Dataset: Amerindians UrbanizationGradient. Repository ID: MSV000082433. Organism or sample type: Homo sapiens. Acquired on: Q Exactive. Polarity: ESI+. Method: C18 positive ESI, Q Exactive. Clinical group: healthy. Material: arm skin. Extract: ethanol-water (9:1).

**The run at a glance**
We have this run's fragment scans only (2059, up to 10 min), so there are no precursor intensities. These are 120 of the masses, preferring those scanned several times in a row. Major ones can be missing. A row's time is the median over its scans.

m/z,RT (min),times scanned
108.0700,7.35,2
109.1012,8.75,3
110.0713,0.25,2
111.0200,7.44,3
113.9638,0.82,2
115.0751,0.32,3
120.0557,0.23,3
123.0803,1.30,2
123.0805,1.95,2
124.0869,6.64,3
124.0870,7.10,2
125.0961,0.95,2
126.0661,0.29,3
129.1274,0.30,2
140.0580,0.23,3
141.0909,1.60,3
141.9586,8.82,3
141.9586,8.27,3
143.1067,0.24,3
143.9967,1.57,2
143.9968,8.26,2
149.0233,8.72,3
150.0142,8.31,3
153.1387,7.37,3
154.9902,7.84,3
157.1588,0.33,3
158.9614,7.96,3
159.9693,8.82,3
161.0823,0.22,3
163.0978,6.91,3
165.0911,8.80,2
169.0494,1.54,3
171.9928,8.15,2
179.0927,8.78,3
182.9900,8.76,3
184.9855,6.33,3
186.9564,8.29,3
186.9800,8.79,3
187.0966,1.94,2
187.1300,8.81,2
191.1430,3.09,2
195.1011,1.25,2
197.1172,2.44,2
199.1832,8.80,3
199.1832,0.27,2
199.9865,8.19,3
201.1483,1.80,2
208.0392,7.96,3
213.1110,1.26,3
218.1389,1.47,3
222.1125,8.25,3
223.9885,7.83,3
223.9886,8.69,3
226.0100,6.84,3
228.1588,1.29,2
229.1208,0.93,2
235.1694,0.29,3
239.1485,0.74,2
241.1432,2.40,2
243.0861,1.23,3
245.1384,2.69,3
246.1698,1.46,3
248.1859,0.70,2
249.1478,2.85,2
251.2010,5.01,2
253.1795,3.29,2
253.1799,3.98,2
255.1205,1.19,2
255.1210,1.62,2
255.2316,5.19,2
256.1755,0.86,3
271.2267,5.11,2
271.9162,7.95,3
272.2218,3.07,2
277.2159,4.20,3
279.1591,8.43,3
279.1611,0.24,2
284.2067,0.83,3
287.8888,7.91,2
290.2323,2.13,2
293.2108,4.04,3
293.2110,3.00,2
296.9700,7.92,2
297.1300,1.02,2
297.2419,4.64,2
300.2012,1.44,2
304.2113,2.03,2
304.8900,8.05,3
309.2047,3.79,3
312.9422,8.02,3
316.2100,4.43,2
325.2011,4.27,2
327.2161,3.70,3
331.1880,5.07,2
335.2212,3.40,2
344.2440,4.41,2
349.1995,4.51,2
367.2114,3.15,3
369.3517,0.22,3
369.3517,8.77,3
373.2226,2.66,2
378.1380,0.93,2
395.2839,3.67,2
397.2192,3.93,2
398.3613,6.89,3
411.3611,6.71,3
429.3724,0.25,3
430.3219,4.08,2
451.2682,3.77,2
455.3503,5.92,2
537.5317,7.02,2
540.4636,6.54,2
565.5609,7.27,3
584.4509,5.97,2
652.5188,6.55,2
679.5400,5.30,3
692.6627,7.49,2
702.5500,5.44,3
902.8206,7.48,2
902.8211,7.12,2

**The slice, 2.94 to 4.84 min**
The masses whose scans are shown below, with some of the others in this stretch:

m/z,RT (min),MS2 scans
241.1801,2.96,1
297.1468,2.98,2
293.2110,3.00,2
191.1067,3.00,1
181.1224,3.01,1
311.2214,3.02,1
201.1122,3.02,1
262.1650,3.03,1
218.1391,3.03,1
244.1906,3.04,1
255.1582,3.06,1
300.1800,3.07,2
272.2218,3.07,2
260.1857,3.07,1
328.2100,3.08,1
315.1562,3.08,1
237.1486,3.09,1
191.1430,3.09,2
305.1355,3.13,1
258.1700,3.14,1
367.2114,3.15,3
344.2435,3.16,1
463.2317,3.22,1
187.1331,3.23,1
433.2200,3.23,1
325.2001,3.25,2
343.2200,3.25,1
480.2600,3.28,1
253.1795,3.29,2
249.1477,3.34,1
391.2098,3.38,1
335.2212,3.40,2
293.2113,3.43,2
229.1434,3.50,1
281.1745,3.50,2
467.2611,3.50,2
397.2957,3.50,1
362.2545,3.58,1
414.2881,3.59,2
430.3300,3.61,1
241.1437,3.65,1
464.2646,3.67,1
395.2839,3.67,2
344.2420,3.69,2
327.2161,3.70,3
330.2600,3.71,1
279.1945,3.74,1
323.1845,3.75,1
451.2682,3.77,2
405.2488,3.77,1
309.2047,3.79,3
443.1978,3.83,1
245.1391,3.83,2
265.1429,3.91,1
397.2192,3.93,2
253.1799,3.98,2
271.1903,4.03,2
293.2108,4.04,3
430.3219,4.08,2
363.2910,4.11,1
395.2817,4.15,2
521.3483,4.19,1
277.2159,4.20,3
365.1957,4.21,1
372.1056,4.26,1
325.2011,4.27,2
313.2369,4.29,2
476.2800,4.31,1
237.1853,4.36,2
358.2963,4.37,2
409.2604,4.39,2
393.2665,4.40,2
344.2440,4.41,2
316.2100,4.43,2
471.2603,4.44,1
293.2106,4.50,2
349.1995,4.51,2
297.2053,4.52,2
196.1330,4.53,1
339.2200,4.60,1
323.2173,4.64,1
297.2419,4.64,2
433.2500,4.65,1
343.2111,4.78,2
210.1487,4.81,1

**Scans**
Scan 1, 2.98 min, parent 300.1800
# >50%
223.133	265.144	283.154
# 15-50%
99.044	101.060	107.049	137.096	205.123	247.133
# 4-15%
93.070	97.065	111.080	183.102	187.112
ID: Ion C15H26NO5+, likely [M+NH4]+ of C15H22O5; structure open.
Peaks:
- m/z 93.070 C7H9+
- m/z 97.065 C6H9O+
- m/z 99.044 C5H7O2+
- m/z 101.060 C5H9O2+ (loss of C10H17NO3)
- m/z 107.049 C7H7O+ (loss of C8H19NO4)
- m/z 111.080 C7H11O+ (loss of C8H15NO4)
- m/z 137.096 C9H13O+ (loss of C6H13NO4)
- m/z 183.102 C10H15O3+ (loss of C5H11NO2)
- m/z 187.112 C13H15O+
- m/z 205.123 C13H17O2+
- m/z 223.133 C13H19O3+ (loss of C2H7NO2)
- m/z 247.133 C15H19O3+ (loss of 2 H2O + NH3)
- m/z 265.144 C15H21O4+ (loss of H2O + NH3)
- m/z 283.154 C15H23O5+ (loss of NH3)

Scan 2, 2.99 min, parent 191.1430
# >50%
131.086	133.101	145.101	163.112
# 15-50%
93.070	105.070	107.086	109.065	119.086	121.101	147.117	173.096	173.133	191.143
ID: Ion formula C13H19O+; adduct and structure open.
Peaks:
- m/z 93.070 C7H9+ (loss of C6H10O)
- m/z 105.070 C8H9+ (loss of C5H10O)
- m/z 107.086 C8H11+ (loss of C5H8O)
- m/z 109.065 C7H9O+ (loss of C6H10)
- m/z 119.086 C9H11+ (loss of C4H8O)
- m/z 131.086 C10H11+ (loss of C3H8O)
- m/z 145.101 C11H13+ (loss of C2H6O)
- m/z 147.117 C11H15+ (loss of C2H4O)
- m/z 163.112 C11H15O+ (loss of C2H4)
- m/z 173.133 C13H17+ (loss of H2O)
- m/z 191.143 C13H19O+ (precursor)

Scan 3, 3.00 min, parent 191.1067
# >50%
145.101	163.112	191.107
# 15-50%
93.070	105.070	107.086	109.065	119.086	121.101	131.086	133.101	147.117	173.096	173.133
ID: Ion formula C12H15O2+; adduct and structure open.
Peaks:
- m/z 93.070 C7H9+ (loss of C5H6O2)
- m/z 105.070 C8H9+ (loss of C4H6O2)
- m/z 107.086 C8H11+ (loss of C4H4O2)
- m/z 109.065 C7H9O+ (loss of C5H6O)
- m/z 119.086 C9H11+ (loss of C3H4O2)
- m/z 131.086 C10H11+ (loss of C2H4O2)
- m/z 145.101 C11H13+ (loss of CH2O2)
- m/z 147.117 C11H15+ (loss of CO2)
- m/z 163.112 C11H15O+ (loss of CO)
- m/z 173.096 C12H13O+ (loss of H2O)
- m/z 191.107 C12H15O2+ (precursor)

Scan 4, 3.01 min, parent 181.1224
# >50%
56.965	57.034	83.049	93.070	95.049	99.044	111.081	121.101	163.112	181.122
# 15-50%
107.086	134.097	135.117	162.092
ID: Ion formula C11H17O2+; adduct and structure open.
Peaks:
- m/z 57.034 C3H5O+ (loss of C8H12O)
- m/z 83.049 C5H7O+ (loss of C6H10O)
- m/z 93.070 C7H9+ (loss of C4H8O2)
- m/z 95.049 C6H7O+ (loss of C5H10O)
- m/z 99.044 C5H7O2+ (loss of C6H10)
- m/z 107.086 C8H11+ (loss of C3H6O2)
- m/z 111.081 C7H11O+ (loss of C4H6O)
- m/z 135.117 C10H15+ (loss of CH2O2)
- m/z 163.112 C11H15O+ (loss of H2O)
- m/z 181.122 C11H17O2+ (precursor)

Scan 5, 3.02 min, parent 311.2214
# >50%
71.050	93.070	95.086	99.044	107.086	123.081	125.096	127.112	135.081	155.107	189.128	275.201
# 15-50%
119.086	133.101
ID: Ion formula C18H31O4+; adduct and structure open.
Peaks:
- m/z 71.050 C4H7O+
- m/z 93.070 C7H9+
- m/z 95.086 C7H11+
- m/z 99.044 C5H7O2+
- m/z 107.086 C8H11+
- m/z 119.086 C9H11+ (loss of C9H20O4)
- m/z 127.112 C8H15O+ (loss of C10H16O3)
- m/z 135.081 C9H11O+ (loss of C9H20O3)
- m/z 155.107 C9H15O2+ (loss of C9H16O2)
- m/z 275.201 C18H27O2+ (loss of 2 H2O)

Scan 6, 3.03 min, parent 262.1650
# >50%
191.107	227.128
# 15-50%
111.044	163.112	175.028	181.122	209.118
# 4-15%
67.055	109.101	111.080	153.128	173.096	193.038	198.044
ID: Ion C12H24NO5+, likely [M+NH4]+ of C12H20O5; structure open.
Peaks:
- m/z 67.055 C5H7+ (loss of C7H17NO5)
- m/z 109.101 C8H13+ (loss of C4H11NO5)
- m/z 111.044 C6H7O2+
- m/z 111.080 C7H11O+ (loss of C5H13NO4)
- m/z 153.128 C10H17O+ (loss of C2H7NO4)
- m/z 163.112 C11H15O+
- m/z 173.096 C12H13O+
- m/z 181.122 C11H17O2+
- m/z 191.107 C12H15O2+
- m/z 209.118 C12H17O3+ (loss of 2 H2O + NH3)
- m/z 227.128 C12H19O4+ (loss of H2O + NH3)

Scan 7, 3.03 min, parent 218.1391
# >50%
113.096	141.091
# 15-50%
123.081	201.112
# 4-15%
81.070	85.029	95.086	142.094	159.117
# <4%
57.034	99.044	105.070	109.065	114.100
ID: Ion formula C10H20NO4+; adduct and structure open.
Peaks:
- m/z 81.070 C6H9+ (loss of C4H11NO4)
- m/z 85.029 C4H5O2+ (loss of C6H15NO2)
- m/z 95.086 C7H11+ (loss of C3H9NO4)
- m/z 113.096 C7H13O+ (loss of C3H7NO3)
- m/z 141.091 C8H13O2+ (loss of C2H7NO2)
- m/z 201.112 C10H17O4+ (loss of NH3)

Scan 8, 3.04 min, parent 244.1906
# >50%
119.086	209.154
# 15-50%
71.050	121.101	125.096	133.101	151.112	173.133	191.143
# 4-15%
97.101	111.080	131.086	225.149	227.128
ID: Ion C13H26NO3+, likely [M+NH4]+ of C13H22O3; structure open.
Peaks:
- m/z 71.050 C4H7O+ (loss of C9H19NO2)
- m/z 97.101 C7H13+ (loss of C6H13NO3)
- m/z 111.080 C7H11O+ (loss of C6H15NO2)
- m/z 119.086 C9H11+
- m/z 131.086 C10H11+
- m/z 151.112 C10H15O+
- m/z 173.133 C13H17+
- m/z 191.143 C13H19O+ (loss of 2 H2O + NH3)
- m/z 209.154 C13H21O2+ (loss of H2O + NH3)

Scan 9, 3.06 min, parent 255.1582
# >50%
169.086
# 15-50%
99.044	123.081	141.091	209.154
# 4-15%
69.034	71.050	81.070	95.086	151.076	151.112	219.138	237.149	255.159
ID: Ion formula C14H23O4+; adduct and structure open.
Peaks:
- m/z 69.034 C4H5O+ (loss of C10H18O3)
- m/z 71.050 C4H7O+ (loss of C10H16O3)
- m/z 81.070 C6H9+ (loss of C8H14O4)
- m/z 95.086 C7H11+ (loss of C7H12O4)
- m/z 99.044 C5H7O2+ (loss of C9H16O2)
- m/z 141.091 C8H13O2+ (loss of C6H10O2)
- m/z 151.076 C9H11O2+ (loss of C5H12O2)
- m/z 151.112 C10H15O+ (loss of C4H8O3)
- m/z 169.086 C9H13O3+ (loss of C5H10O)
- m/z 209.154 C13H21O2+ (loss of CH2O2)
- m/z 219.138 C14H19O2+ (loss of 2 H2O)
- m/z 237.149 C14H21O3+ (loss of H2O)
- m/z 255.159 C14H23O4+ (precursor)

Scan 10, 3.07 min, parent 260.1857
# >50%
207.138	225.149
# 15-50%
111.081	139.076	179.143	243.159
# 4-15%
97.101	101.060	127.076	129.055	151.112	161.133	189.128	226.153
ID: Ion formula C13H26NO4+; adduct and structure open.
Peaks:
- m/z 97.101 C7H13+ (loss of C6H13NO4)
- m/z 101.060 C5H9O2+ (loss of C8H17NO2)
- m/z 111.081 C7H11O+ (loss of C6H15NO3)
- m/z 127.076 C7H11O2+ (loss of C6H15NO2)
- m/z 129.055 C6H9O3+ (loss of C7H17NO)
- m/z 139.076 C8H11O2+
- m/z 151.112 C10H15O+
- m/z 161.133 C12H17+
- m/z 179.143 C12H19O+
- m/z 189.128 C13H17O+
- m/z 207.138 C13H19O2+ (loss of 2 H2O + NH3)
- m/z 225.149 C13H21O3+ (loss of H2O + NH3)
- m/z 243.159 C13H23O4+ (loss of NH3)

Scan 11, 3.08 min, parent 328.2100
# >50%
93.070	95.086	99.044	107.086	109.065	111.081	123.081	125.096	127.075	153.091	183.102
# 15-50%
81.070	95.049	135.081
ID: Ion formula C17H30NO5+; adduct and structure open. Another ion of the same compound would help confirm this.
Peaks:
- m/z 81.070 C6H9+
- m/z 93.070 C7H9+
- m/z 95.049 C6H7O+
- m/z 95.086 C7H11+
- m/z 99.044 C5H7O2+
- m/z 107.086 C8H11+
- m/z 109.065 C7H9O+
- m/z 111.081 C7H11O+
- m/z 127.075 C7H11O2+
- m/z 135.081 C9H11O+ (loss of C8H19NO4)
- m/z 153.091 C9H13O2+ (loss of C8H17NO3)
- m/z 183.102 C10H15O3+ (loss of C7H15NO2)

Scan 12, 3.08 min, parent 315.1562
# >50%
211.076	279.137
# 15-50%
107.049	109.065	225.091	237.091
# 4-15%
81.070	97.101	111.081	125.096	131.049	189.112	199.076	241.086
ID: Ion formula C17H24NaO4+; adduct and structure open. Another ion of the same compound would help confirm this.
Peaks:
- m/z 81.070 C6H9+
- m/z 97.101 C7H13+
- m/z 107.049 C7H7O+
- m/z 109.065 C7H9O+
- m/z 111.081 C7H11O+
- m/z 131.049 C9H7O+ (loss of C8H17NaO3)
- m/z 189.112 C9H17O4+ (loss of C8H7Na)

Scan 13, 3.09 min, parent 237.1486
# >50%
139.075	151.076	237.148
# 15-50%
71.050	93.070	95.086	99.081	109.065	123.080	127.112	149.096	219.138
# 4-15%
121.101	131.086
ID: Ion formula C14H21O3+; adduct and structure open.
Peaks:
- m/z 71.050 C4H7O+ (loss of C10H14O2)
- m/z 93.070 C7H9+ (loss of C7H12O3)
- m/z 95.086 C7H11+ (loss of C7H10O3)
- m/z 99.081 C6H11O+ (loss of C8H10O2)
- m/z 109.065 C7H9O+ (loss of C7H12O2)
- m/z 127.112 C8H15O+ (loss of C6H6O2)
- m/z 131.086 C10H11+ (loss of C4H10O3)
- m/z 139.075 C8H11O2+ (loss of C6H10O)
- m/z 149.096 C10H13O+ (loss of C4H8O2)
- m/z 151.076 C9H11O2+ (loss of C5H10O)
- m/z 219.138 C14H19O2+ (loss of H2O)
- m/z 237.148 C14H21O3+ (precursor)

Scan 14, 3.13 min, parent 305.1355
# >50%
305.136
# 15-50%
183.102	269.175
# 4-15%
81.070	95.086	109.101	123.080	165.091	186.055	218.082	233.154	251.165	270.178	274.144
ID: Appears at about the same time as scan 1, and together they fit one molecule, C15H22O5, as [M+NH4]+ there and [M+Na]+ here. The ion is then C15H22NaO5+.
Possible structures for C15H22O5 [M+Na]+ (probability):
- artemisinin, CC1CCC2C(C)C(=O)OC3OC4(C)CCC1C32OO4 (0.19)
- none of these (0.81)
Peaks:
- m/z 81.070 C6H9+
- m/z 95.086 C7H11+
- m/z 109.101 C8H13+ (loss of C7H9NaO5)
- m/z 165.091 C10H13O2+ (loss of C5H9NaO3)
- m/z 183.102 C10H15O3+ (loss of C5H7NaO2)
- m/z 305.136 C15H22NaO5+ (precursor)

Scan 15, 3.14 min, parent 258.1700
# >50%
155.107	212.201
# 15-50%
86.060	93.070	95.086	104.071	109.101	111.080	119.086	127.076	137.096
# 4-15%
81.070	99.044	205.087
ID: Ion C13H24NO4+, likely [M+H]+ of C13H23NO4; structure open.
Peaks:
- m/z 81.070 C6H9+ (loss of C7H15NO4)
- m/z 86.060 C4H8NO+ (loss of C9H16O3)
- m/z 93.070 C7H9+ (loss of C6H15NO4)
- m/z 95.086 C7H11+ (loss of C6H13NO4)
- m/z 99.044 C5H7O2+ (loss of C8H17NO2)
- m/z 104.071 C4H10NO2+ (loss of C9H14O2)
- m/z 109.101 C8H13+ (loss of C5H11NO4)
- m/z 111.080 C7H11O+ (loss of C6H13NO3)
- m/z 119.086 C9H11+
- m/z 127.076 C7H11O2+ (loss of C6H13NO2)
- m/z 137.096 C9H13O+ (loss of C4H11NO3)
- m/z 155.107 C9H15O2+ (loss of C4H9NO2)

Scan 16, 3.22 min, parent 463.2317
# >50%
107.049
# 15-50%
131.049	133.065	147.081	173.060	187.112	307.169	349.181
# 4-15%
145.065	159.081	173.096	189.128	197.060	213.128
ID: Putatively 2-[1,7-bis(4-hydroxyphenyl)heptan-3-yloxy]-6-(hydroxymethyl)oxane-3,4,5-triol (C25H34O8, [M+H]+): OCC1OC(OC(CCCCc2ccc(O)cc2)CCc2ccc(O)cc2)C(O)C(O)C1O Stereochemistry is not determined. Belongs to Phenylpropanoids and polyketides > Diarylheptanoids.
Peaks:
- m/z 107.049 C7H7O+
- m/z 131.049 C9H7O+
- m/z 133.065 C9H9O+
- m/z 145.065 C10H9O+
- m/z 147.081 C10H11O+
- m/z 159.081 C11H11O+
- m/z 173.060 C11H9O2+
- m/z 173.096 C12H13O+
- m/z 187.112 C13H15O+
- m/z 189.128 C13H17O+
- m/z 197.060 C13H9O2+
- m/z 213.128 C15H17O+
- m/z 349.181 C23H25O3+

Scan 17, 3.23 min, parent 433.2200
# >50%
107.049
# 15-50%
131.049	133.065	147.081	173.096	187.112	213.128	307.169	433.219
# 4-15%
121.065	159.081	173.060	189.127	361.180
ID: Level 3: related to the [M+H]+ ion of 2-[1,7-bis(4-hydroxyphenyl)heptan-3-yloxy]-6-(hydroxymethyl)oxane-3,4,5-triol, OCC1OC(OC(CCCCc2ccc(O)cc2)CCc2ccc(O)cc2)C(O)C(O)C1O, with -CH2O (-30.0106 Da). So [M+H]+ of C24H32O7. The link is tentative.
Peaks:
- m/z 107.049 C7H7O+
- m/z 121.065 C8H9O+
- m/z 131.049 C9H7O+
- m/z 133.065 C9H9O+
- m/z 147.081 C10H11O+
- m/z 159.081 C11H11O+
- m/z 173.060 C11H9O2+
- m/z 173.096 C12H13O+
- m/z 187.112 C13H15O+
- m/z 189.127 C13H17O+
- m/z 213.128 C15H17O+
- m/z 307.169 C21H23O2+
- m/z 433.219 C24H33O7+ (precursor)

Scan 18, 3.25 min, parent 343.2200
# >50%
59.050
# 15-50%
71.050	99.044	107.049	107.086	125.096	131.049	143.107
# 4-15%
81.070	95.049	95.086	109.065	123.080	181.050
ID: Fragments with one fitting formula: 107.086 C8H11+, 95.086 C7H11+, 81.070 C6H9+, 71.050 C4H7O+, 59.050 C3H7O+.

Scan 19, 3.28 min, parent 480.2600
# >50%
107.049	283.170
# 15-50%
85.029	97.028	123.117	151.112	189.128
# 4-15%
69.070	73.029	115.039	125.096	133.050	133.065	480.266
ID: Comes out with scan 16, and the two masses fit one molecule, C25H34O8, as [M+H]+ there and [M+NH4]+ here. Without that clue: [M+NH4]+ of C25H34O8; probably OCC1OC(OC(CCCCc2ccc(O)cc2)CCc2ccc(O)cc2)C(O)C(O)C1O or a near isomer. Likely class: Diarylheptanoids.
Peaks:
- m/z 69.070 C5H9+
- m/z 73.029 C3H5O2+
- m/z 85.029 C4H5O2+
- m/z 97.028 C5H5O2+
- m/z 107.049 C7H7O+
- m/z 115.039 C5H7O3+
- m/z 123.117 C9H15+
- m/z 133.050 C5H9O4+
- m/z 133.065 C9H9O+
- m/z 151.112 C10H15O+
- m/z 189.128 C13H17O+
- m/z 283.170 C19H23O2+ (loss of C6H15NO6)

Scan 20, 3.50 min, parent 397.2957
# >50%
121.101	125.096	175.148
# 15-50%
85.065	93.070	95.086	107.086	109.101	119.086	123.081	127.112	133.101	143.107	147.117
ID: C23H41O5+ fits the precursor's mass; [M+H]+ of C23H40O5. Structure not assigned.
Peaks:
- m/z 85.065 C5H9O+
- m/z 93.070 C7H9+
- m/z 95.086 C7H11+
- m/z 107.086 C8H11+
- m/z 109.101 C8H13+
- m/z 119.086 C9H11+
- m/z 127.112 C8H15O+
- m/z 143.107 C8H15O2+
- m/z 147.117 C11H15+
- m/z 175.148 C13H19+

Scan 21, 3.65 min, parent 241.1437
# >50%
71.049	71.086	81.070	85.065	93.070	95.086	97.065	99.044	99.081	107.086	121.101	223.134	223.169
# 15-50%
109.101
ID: Ion formula C13H21O4+; adduct and structure open.
Peaks:
- m/z 71.049 C4H7O+ (loss of C9H14O3)
- m/z 71.086 C5H11+ (loss of C8H10O4)
- m/z 81.070 C6H9+ (loss of C7H12O4)
- m/z 85.065 C5H9O+ (loss of C8H12O3)
- m/z 93.070 C7H9+ (loss of C6H12O4)
- m/z 95.086 C7H11+ (loss of C6H10O4)
- m/z 97.065 C6H9O+ (loss of C7H12O3)
- m/z 99.044 C5H7O2+ (loss of C8H14O2)
- m/z 99.081 C6H11O+ (loss of C7H10O3)
- m/z 107.086 C8H11+ (loss of C5H10O4)
- m/z 109.101 C8H13+ (loss of C5H8O4)
- m/z 223.134 C13H19O3+ (loss of H2O)

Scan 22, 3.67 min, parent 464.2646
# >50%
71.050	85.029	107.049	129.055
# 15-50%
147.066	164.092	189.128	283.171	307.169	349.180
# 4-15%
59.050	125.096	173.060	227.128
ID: Ion formula C25H38NO7+; adduct and structure open.
Peaks:
- m/z 59.050 C3H7O+
- m/z 71.050 C4H7O+
- m/z 85.029 C4H5O2+
- m/z 107.049 C7H7O+
- m/z 129.055 C6H9O3+
- m/z 147.066 C6H11O4+
- m/z 164.092 C6H14NO4+
- m/z 173.060 C11H9O2+
- m/z 189.128 C13H17O+
- m/z 227.128 C12H19O4+
- m/z 283.171 C19H23O2+ (loss of C6H15NO5)
- m/z 349.180 C23H25O3+

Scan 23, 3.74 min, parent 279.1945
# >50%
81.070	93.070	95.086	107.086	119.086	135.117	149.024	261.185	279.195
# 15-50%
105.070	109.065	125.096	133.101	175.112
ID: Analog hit: 1-methyl-4-(6-methylhept-5-en-2-yl)-2,3-dioxabicyclo[2.2.2]oct-5-ene | CC(C)=CCCC(C)C12C=CC(C)(CC1)OO2 | [M+H]+ | delta +42.0106 | +C2H2O. Ion C17H27O3+, neutral C17H26O3. The link is tentative.
Peaks:
- m/z 81.070 C6H9+ (loss of C11H18O3)
- m/z 93.070 C7H9+ (loss of C10H18O3)
- m/z 95.086 C7H11+ (loss of C10H16O3)
- m/z 105.070 C8H9+ (loss of C9H18O3)
- m/z 107.086 C8H11+ (loss of C9H16O3)
- m/z 109.065 C7H9O+ (loss of C10H18O2)
- m/z 119.086 C9H11+ (loss of C8H16O3)
- m/z 135.117 C10H15+ (loss of C7H12O3)
- m/z 175.112 C12H15O+ (loss of C5H12O2)
- m/z 261.185 C17H25O2+ (loss of H2O)
- m/z 279.195 C17H27O3+ (precursor)

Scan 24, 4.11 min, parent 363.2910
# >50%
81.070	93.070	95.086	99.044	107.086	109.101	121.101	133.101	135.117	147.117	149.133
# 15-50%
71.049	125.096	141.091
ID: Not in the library, but it fragments like 14-(hydroxymethyl)-5,9-dimethyltetracyclo[11.2.1.0,.0,]hexadecan-5-ol (CC1(O)CCCC2(C)C1CCC13CC(CO)C(CCC12)C3) offset by +70.0419 = +C4H6O. That gives C23H38O3 ([M+H]+). Treat the relationship as a lead only.
Peaks:
- m/z 71.049 C4H7O+
- m/z 81.070 C6H9+
- m/z 93.070 C7H9+
- m/z 95.086 C7H11+
- m/z 107.086 C8H11+
- m/z 109.101 C8H13+
- m/z 135.117 C10H15+
- m/z 141.091 C8H13O2+
- m/z 147.117 C11H15+

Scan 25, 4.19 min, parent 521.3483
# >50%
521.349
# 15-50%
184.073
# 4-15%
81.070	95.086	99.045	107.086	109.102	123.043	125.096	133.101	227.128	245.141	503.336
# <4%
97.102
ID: C30H49O7+ fits the precursor's mass; [M+H]+ of C30H48O7. Structure not assigned.
Peaks:
- m/z 81.070 C6H9+
- m/z 95.086 C7H11+
- m/z 97.102 C7H13+
- m/z 99.045 C5H7O2+
- m/z 107.086 C8H11+
- m/z 109.102 C8H13+
- m/z 227.128 C12H19O4+
- m/z 503.336 C30H47O6+ (loss of H2O)
- m/z 521.349 C30H49O7+ (precursor)

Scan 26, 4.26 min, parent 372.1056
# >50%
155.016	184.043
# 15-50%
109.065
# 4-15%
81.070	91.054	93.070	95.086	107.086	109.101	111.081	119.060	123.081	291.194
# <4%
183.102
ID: Best ion formula, uncertain: C15H22N3O4S2+.
Peaks:
- m/z 81.070 C6H9+
- m/z 91.054 C7H7+
- m/z 93.070 C7H9+
- m/z 95.086 C7H11+
- m/z 107.086 C8H11+
- m/z 109.065 C7H9O+
- m/z 109.101 C8H13+
- m/z 111.081 C7H11O+
- m/z 119.060 C7H7N2+
- m/z 155.016 C7H7O2S+
- m/z 184.043 C8H10NO2S+ (loss of C7H12N2O2S)

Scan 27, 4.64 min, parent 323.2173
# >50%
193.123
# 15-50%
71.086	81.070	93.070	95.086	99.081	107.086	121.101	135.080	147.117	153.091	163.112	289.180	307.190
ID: Fragments with one fitting formula: 147.117 C11H15+, 107.086 C8H11+, 95.086 C7H11+, 93.070 C7H9+, 81.070 C6H9+, 71.086 C5H11+.

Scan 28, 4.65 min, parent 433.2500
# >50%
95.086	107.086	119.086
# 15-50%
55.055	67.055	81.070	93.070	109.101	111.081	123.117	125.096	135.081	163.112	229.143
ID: Fragments with one fitting formula: 163.112 C11H15O+, 123.117 C9H15+, 119.086 C9H11+, 111.081 C7H11O+, 109.101 C8H13+, 107.086 C8H11+, 95.086 C7H11+, 93.070 C7H9+, 81.070 C6H9+, 67.055 C5H7+, 55.055 C4H7+. Ranked ion formulas (unconfirmed): C25H38O4P+ 0.20.

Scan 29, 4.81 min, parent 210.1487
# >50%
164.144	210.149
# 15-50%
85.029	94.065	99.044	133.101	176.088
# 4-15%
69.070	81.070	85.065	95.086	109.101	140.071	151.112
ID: Ion C12H20NO2+, likely [M+H]+ of C12H19NO2; structure open.
Peaks:
- m/z 69.070 C5H9+ (loss of C7H11NO2)
- m/z 81.070 C6H9+ (loss of C6H11NO2)
- m/z 85.029 C4H5O2+ (loss of C8H15N)
- m/z 85.065 C5H9O+ (loss of C7H11NO)
- m/z 94.065 C6H8N+ (loss of C6H12O2)
- m/z 95.086 C7H11+ (loss of C5H9NO2)
- m/z 99.044 C5H7O2+ (loss of C7H13N)
- m/z 109.101 C8H13+ (loss of C4H7NO2)
- m/z 140.071 C7H10NO2+ (loss of C5H10)
- m/z 151.112 C10H15O+ (loss of C2H5NO)
- m/z 164.144 C11H18N+ (loss of CH2O2)
- m/z 210.149 C12H20NO2+ (precursor)

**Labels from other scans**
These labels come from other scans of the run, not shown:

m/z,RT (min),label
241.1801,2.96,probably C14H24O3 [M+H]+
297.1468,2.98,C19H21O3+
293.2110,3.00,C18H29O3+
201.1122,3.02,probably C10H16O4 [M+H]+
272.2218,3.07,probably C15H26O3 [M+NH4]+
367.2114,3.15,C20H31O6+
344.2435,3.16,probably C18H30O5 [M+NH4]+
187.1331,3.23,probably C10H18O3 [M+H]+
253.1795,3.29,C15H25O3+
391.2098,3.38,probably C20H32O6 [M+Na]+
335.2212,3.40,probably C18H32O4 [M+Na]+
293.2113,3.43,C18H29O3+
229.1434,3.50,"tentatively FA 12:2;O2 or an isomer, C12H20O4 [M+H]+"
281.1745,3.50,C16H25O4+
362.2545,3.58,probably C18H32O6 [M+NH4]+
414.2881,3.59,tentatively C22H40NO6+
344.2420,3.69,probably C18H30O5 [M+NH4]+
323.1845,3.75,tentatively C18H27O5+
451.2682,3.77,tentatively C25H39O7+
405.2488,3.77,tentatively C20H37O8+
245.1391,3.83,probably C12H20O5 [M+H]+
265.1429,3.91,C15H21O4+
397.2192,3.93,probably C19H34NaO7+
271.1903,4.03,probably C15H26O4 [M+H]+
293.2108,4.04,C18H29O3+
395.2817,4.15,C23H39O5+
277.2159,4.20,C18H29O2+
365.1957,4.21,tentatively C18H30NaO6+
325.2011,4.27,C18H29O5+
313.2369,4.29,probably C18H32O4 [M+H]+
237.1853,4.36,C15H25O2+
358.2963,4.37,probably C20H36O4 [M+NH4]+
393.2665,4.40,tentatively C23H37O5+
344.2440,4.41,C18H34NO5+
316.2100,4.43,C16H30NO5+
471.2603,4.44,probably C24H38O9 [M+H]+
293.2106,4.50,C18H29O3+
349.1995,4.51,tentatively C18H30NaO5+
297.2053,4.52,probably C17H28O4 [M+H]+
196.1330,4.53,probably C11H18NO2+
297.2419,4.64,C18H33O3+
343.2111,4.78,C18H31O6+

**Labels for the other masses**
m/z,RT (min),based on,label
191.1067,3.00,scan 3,C12H15O2+
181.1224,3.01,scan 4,C11H17O2+
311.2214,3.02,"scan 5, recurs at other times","C18H31O4+ (perhaps background, or a peak's tail)"
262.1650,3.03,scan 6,probably C12H20O5 [M+NH4]+
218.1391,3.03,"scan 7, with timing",probably [M+NH4]+ of the molecule that gives 201.1122 (C10H16O4)
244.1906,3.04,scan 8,probably C13H22O3 [M+NH4]+
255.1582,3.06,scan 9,C14H23O4+
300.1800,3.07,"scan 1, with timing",probably [M+NH4]+ of the molecule that gives 305.1355 (C15H22O5)
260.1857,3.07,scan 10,C13H26NO4+
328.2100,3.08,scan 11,probably C17H30NO5+
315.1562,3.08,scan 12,probably C17H24NaO4+
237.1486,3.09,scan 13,C14H21O3+
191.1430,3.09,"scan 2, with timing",probably [M+H-2H2O]+ of the molecule that gives 244.1906 (C13H22O3)
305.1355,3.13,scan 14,probably C15H22O5 [M+Na]+
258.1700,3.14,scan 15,probably C13H23NO4 [M+H]+
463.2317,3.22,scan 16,"putatively 2-[1,7-bis(4-hydroxyphenyl)heptan-3-yloxy]-6-(hydroxymethyl)oxane-3,4,5-triol or an isomer, C25H34O8 [M+H]+"
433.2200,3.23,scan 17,probably C24H32O7 [M+H]+
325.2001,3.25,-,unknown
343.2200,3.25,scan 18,unknown
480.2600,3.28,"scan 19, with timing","likely OCC1OC(OC(CCCCc2ccc(O)cc2)CCc2ccc(O)cc2)C(O)C(O)C1O or an isomer, C25H34O8 [M+NH4]+, though it may just be [M+NH4]+ of the molecule that gives 463.2317 (C25H34O8)"
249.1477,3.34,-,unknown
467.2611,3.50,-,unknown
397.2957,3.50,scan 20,probably C23H40O5 [M+H]+
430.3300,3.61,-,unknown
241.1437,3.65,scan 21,C13H21O4+
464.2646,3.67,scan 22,C25H38NO7+
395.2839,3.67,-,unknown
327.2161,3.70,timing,probably [M+H]+ of the molecule that gives 344.2420 (C18H30O5)
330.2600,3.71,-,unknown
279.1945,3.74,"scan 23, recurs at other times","probably C17H26O3 [M+H]+ (perhaps background, or a peak's tail)"
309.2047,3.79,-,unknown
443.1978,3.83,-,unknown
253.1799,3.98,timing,probably [M+H-H2O]+ of the molecule that gives 271.1903 (C15H26O4)
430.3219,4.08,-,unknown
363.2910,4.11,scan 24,probably C23H38O3 [M+H]+
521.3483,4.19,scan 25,probably C30H48O7 [M+H]+
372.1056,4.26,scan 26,tentatively C15H22N3O4S2+
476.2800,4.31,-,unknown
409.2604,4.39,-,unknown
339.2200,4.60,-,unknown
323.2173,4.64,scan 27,unknown
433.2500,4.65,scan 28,unknown
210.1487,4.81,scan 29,probably C12H19NO2 [M+H]+

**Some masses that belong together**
- At 3.02 min, 2 masses probably come from one molecule, C10H16O4: 201.1122 [M+H]+ and 218.1391 [M+NH4]+.
- At 3.04 min, 2 masses probably come from one molecule, C13H22O3: 244.1906 [M+NH4]+ and 191.1430 [M+H-2H2O]+.
- At 3.13 min, 2 masses probably come from one molecule, C15H22O5: 305.1355 [M+Na]+ and 300.1800 [M+NH4]+.
- At 3.69 min, 2 masses probably come from one molecule, C18H30O5: 344.2420 [M+NH4]+ and 327.2161 [M+H]+.
- At 4.03 min, 2 masses probably come from one molecule, C15H26O4: 271.1903 [M+H]+ and 253.1799 [M+H-H2O]+.